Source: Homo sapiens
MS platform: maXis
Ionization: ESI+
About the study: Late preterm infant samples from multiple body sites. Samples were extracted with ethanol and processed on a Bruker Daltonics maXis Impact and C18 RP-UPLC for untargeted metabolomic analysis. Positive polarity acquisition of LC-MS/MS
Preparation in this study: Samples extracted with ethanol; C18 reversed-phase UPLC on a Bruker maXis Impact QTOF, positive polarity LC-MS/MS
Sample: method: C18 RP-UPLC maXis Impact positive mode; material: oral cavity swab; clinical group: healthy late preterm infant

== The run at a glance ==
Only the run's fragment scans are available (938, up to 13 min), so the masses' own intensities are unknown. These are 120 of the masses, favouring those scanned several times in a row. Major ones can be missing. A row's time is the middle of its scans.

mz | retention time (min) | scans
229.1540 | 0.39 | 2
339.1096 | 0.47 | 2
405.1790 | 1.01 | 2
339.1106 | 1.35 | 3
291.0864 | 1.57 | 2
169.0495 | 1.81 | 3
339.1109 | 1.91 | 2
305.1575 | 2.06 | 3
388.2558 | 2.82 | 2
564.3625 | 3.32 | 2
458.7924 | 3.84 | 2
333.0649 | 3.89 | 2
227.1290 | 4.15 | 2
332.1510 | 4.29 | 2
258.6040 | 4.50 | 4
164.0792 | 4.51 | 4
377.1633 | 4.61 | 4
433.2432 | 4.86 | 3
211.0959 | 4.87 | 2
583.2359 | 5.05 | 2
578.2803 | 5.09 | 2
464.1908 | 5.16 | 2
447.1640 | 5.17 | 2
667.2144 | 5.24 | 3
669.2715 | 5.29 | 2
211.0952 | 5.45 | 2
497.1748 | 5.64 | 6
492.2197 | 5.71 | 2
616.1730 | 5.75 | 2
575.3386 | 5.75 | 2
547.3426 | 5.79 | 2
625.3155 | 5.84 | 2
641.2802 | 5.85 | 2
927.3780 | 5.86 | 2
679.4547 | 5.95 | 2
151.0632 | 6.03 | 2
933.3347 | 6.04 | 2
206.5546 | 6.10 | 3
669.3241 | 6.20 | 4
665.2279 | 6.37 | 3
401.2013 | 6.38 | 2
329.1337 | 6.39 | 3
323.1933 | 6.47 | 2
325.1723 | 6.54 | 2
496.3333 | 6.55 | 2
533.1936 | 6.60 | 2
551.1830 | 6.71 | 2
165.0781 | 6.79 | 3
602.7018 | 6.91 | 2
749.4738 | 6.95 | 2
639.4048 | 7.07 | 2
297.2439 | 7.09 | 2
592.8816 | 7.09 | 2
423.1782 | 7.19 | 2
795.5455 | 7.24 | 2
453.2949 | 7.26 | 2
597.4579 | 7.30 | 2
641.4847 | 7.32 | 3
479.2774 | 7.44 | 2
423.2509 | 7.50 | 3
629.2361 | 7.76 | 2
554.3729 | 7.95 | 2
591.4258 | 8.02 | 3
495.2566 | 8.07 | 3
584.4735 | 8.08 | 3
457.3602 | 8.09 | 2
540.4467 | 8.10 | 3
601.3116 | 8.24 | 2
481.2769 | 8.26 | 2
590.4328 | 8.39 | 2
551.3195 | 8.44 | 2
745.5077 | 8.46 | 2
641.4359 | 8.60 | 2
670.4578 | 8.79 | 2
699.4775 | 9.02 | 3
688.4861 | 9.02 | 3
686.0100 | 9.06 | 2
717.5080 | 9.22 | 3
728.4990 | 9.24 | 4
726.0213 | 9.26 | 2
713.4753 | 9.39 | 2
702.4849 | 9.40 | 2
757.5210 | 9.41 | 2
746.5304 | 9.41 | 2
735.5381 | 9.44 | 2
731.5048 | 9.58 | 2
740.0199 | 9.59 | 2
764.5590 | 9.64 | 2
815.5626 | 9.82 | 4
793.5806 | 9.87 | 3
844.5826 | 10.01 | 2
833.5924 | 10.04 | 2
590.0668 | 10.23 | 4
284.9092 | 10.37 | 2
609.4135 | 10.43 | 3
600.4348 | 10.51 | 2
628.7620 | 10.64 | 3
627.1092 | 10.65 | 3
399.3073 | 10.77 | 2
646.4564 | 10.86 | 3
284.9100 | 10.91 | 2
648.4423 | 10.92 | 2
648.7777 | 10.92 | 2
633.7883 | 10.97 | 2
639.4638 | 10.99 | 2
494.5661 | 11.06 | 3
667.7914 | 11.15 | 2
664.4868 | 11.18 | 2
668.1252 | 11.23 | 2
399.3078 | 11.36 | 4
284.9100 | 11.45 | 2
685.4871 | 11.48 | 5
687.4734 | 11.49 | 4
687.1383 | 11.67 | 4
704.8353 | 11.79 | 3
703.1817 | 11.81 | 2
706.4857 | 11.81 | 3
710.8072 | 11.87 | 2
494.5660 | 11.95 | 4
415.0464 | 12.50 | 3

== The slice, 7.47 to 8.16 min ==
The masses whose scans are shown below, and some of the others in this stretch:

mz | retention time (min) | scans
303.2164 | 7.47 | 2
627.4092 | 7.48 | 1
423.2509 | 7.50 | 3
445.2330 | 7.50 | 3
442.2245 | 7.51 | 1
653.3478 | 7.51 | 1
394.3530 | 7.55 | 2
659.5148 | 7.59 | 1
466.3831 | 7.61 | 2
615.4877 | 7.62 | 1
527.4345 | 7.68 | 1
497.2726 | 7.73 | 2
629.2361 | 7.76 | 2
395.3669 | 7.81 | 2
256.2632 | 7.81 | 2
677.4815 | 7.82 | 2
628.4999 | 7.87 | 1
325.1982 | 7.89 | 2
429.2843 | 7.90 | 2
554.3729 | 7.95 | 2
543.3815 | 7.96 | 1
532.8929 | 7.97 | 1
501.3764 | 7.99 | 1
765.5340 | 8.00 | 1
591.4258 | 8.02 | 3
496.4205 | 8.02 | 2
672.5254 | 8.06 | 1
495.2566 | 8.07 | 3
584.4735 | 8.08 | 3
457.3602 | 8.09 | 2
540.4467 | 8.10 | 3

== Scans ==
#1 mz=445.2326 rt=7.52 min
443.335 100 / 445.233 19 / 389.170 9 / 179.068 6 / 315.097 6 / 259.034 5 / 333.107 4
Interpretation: Tentative composition C20H39NaO7P+. Much of the strong signal is not assigned to this ion.

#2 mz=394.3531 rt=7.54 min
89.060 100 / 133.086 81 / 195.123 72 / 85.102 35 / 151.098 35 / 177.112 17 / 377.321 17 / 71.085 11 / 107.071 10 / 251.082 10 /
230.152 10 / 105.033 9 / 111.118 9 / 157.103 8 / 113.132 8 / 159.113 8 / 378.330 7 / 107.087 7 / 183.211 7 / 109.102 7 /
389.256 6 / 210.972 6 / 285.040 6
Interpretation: Tentatively 2-[2-[2-(2-tridecoxyethoxy)ethoxy]ethoxy]ethanol, CCCCCCCCCCCCCOCCOCCOCCOCCO or a related isomer (C21H44O5, [M+NH4]+). (p = 0.58) Class: Organooxygen compounds. This scan alone may not settle the call.

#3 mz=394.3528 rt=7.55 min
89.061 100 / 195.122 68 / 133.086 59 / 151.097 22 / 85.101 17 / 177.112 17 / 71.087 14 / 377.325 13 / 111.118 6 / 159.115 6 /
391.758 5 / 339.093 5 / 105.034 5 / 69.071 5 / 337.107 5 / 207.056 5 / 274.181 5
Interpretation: Likely formula C21H44O5 ([M+NH4]+, ion C21H48NO5+). (p = 0.95). Class: Organooxygen compounds.
Candidates for C21H44O5 [M+NH4]+, with the chance of each:
  2-[2-[2-(2-tridecoxyethoxy)ethoxy]ethoxy]ethanol, CCCCCCCCCCCCCOCCOCCOCCOCCO: 13%
  2-[2-[2-(2-tridecan-7-yloxyethoxy)ethoxy]ethoxy]ethanol, CCCCCCC(CCCCCC)OCCOCCOCCOCCO: 6%
  CCCCCCCCCCCC(C)OCCOCCOCCOCCO (in silico): 4%
  something else: 77%

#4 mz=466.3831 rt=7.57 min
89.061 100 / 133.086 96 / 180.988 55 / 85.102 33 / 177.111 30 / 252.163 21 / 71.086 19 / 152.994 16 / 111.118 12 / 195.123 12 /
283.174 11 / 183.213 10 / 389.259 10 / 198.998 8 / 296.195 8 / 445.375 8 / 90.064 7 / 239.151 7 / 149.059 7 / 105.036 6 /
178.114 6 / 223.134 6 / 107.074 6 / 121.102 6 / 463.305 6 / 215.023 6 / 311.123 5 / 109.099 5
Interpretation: Fragments with one fitting formula: 121.102 C9H13+, 111.118 C8H15+, 89.061 C4H9O2+, 85.102 C6H13+, 71.086 C5H11+. Possible markers: 89.061 (polyethylene glycol unit). No confident formula. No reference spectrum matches.

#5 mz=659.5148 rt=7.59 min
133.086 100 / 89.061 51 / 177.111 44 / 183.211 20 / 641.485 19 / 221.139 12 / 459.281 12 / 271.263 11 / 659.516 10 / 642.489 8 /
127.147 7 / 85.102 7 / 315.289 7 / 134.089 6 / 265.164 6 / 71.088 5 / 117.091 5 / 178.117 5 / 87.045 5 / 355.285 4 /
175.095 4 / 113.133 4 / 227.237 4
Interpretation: Fragments with one fitting formula: 127.147 C9H19+, 89.061 C4H9O2+, 85.102 C6H13+. Possible markers: 89.061 (polyethylene glycol unit). No confident formula. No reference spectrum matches.

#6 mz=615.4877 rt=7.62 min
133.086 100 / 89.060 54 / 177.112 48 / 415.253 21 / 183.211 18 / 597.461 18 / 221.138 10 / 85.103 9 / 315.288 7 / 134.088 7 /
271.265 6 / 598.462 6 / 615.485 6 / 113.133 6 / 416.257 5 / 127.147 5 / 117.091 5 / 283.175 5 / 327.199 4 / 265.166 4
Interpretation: Fragments with one fitting formula: 127.147 C9H19+, 113.133 C8H17+, 89.060 C4H9O2+, 85.103 C6H13+. Possible markers: 89.060 (polyethylene glycol unit). Candidate ion formulas, none certain: C34H67N2O7+, score 0.11. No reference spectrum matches.

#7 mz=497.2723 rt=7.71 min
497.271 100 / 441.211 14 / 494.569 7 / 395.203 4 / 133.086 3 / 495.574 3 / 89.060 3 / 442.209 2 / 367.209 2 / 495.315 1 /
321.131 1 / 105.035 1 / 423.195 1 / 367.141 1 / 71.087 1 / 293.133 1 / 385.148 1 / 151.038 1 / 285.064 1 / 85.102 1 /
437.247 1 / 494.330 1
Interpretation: Mass differences fit C4H8 to 441.211. Tentative composition C24H42NaO9+. This scan alone may not settle the call. (p = 0.74)

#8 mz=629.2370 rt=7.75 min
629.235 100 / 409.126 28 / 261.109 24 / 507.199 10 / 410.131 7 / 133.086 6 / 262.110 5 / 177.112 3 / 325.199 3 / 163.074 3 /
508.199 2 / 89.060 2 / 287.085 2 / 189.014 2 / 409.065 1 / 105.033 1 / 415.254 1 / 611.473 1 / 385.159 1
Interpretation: Tentative composition C34H38NaO10+. (p = 0.65)

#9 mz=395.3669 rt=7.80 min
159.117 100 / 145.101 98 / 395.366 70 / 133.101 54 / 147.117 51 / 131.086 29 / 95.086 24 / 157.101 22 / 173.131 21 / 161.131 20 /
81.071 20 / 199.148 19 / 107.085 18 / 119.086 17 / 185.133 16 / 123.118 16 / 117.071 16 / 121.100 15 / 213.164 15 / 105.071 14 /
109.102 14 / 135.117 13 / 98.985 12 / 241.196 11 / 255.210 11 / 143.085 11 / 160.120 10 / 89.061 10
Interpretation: Likely formula C29H50O2 ([M+H-2H2O]+, ion C29H47+). (p = 0.90) Class: Steroids and steroid derivatives.

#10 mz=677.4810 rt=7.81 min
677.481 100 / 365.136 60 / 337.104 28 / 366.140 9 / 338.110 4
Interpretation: Tentative composition C34H70NaO11+. This ion alone may not settle the call.

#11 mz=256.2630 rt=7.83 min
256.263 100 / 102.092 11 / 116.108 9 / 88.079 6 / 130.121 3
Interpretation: Likely formula C16H33NO ([M+H]+, ion C16H34NO+). (p = 0.99). Class: Fatty Acyls.
Candidates for C16H33NO [M+H]+, with the chance of each:
  Palmitamide, CCCCCCCCCCCCCCCC(N)=O: 10%
  N-ethyltetradecanamide, CCCCCCCCCCCCCC(=O)NCC: 5%
  N-methylpentadecanamide, CCCCCCCCCCCCCCC(=O)NC: 5%
  something else: 80%

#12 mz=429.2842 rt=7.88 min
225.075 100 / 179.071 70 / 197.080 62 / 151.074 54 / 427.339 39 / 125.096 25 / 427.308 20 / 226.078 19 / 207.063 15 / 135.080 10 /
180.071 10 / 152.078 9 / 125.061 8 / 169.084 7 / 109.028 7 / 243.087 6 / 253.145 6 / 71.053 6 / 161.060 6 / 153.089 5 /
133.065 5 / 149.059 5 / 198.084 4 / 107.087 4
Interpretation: Likely formula C23H40O7 ([M+H]+, ion C23H41O7+). (p = 0.86)

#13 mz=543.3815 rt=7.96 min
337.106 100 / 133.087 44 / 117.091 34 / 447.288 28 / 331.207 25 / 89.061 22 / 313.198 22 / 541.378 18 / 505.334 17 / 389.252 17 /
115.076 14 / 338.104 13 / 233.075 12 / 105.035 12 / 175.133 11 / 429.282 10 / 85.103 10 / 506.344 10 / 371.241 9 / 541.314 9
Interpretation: Fragments with one fitting formula: 89.061 C4H9O2+, 85.103 C6H13+. Possible markers: 89.061 (polyethylene glycol unit). No confident formula. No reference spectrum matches.

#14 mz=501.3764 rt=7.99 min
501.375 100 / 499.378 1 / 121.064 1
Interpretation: Tentative composition C26H54NaO7+. This ion alone may not settle the call.

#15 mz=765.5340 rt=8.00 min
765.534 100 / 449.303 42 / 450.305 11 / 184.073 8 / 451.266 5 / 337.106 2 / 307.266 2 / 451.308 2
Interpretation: Tentative composition C42H79NaO8P+. This ion alone may not settle the call. (p = 0.64)

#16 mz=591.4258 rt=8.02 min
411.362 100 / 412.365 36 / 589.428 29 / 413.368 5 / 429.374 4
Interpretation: Likely formula C35H58O7 ([M+H]+, ion C35H59O7+). (p = 0.95).
Candidates for C35H58O7 [M+H]+, with the chance of each:
  CCC(CCC(C)C1CCC2C3C(=O)C=C4CC(OC5OC(CO)C(O)C(O)C5O)CCC4(C)C3CCC12C)C(C)C: 47%
  something else: 53%

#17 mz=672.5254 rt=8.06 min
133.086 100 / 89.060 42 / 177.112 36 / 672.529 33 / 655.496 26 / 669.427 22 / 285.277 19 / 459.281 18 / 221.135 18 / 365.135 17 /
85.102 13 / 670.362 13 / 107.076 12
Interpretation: Mass differences fit NH3 to 655.496. Likely formula C34H70O11 ([M+NH4]+, ion C34H74NO11+). (p = 0.85). Class: Organooxygen compounds. This scan alone may not settle the call.
Candidates for C34H70O11 [M+NH4]+, with the chance of each:
  CCCCCCCCCCCCCCOCCOCCOCCOCCOCCOCCOCCOCCOCCOCCO: 40%
  something else: 60%

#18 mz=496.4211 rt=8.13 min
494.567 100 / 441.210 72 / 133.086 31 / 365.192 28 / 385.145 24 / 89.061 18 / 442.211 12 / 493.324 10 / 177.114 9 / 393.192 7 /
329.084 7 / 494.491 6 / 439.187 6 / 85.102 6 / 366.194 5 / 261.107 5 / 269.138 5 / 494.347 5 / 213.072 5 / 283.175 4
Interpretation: Tentative composition C26H58NO7+. This scan alone may not settle the call. Much of the strong signal is not assigned to this ion.

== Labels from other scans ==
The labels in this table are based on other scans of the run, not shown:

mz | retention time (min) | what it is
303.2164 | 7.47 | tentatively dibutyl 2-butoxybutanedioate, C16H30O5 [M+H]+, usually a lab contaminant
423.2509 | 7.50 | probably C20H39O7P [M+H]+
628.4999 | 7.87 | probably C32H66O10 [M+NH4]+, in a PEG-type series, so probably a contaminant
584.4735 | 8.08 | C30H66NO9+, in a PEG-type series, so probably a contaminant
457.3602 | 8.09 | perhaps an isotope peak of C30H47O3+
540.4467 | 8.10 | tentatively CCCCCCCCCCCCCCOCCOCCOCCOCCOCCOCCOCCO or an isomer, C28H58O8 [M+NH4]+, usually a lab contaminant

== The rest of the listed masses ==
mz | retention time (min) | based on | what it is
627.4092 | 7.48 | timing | probably [2M+Na]+ of the molecule that gives 303.2164 (tentatively dibutyl 2-butoxybutanedioate), usually a lab contaminant
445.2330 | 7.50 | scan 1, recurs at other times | tentatively C20H39NaO7P+ (the spectrum may be mixed) (perhaps background, or a peak's tail)
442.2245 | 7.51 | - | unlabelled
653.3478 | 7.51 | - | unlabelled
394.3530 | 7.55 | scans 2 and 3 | tentatively 2-[2-[2-(2-tridecoxyethoxy)ethoxy]ethoxy]ethanol or an isomer, C21H44O5 [M+NH4]+, usually a lab contaminant
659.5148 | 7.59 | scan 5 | unlabelled
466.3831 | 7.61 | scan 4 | unlabelled
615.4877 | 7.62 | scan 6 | unlabelled
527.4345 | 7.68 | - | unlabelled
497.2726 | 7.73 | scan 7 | tentatively C24H42NaO9+
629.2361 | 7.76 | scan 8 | tentatively C34H38NaO10+
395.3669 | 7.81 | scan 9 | probably C29H50O2 [M+H-2H2O]+
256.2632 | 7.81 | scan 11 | probably C16H33NO [M+H]+
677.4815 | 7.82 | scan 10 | tentatively C34H70NaO11+
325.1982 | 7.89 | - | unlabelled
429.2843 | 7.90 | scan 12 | probably C23H40O7 [M+H]+
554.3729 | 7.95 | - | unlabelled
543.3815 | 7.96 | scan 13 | unlabelled
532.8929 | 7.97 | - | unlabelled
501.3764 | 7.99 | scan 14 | tentatively C26H54NaO7+
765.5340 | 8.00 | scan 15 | tentatively C42H79NaO8P+
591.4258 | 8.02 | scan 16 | probably C35H58O7 [M+H]+
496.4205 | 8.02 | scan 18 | tentatively C26H58NO7+ (the spectrum may be mixed), in a PEG-type series, so probably a contaminant
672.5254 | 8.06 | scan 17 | probably C34H70O11 [M+NH4]+, in a PEG-type series, so probably a contaminant
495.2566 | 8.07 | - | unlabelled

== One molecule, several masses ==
- At 7.47 min, 2 masses probably come from one molecule, tentatively dibutyl 2-butoxybutanedioate (C16H30O5), usually a lab contaminant: 303.2164 [M+H]+ and 627.4092 [2M+Na]+.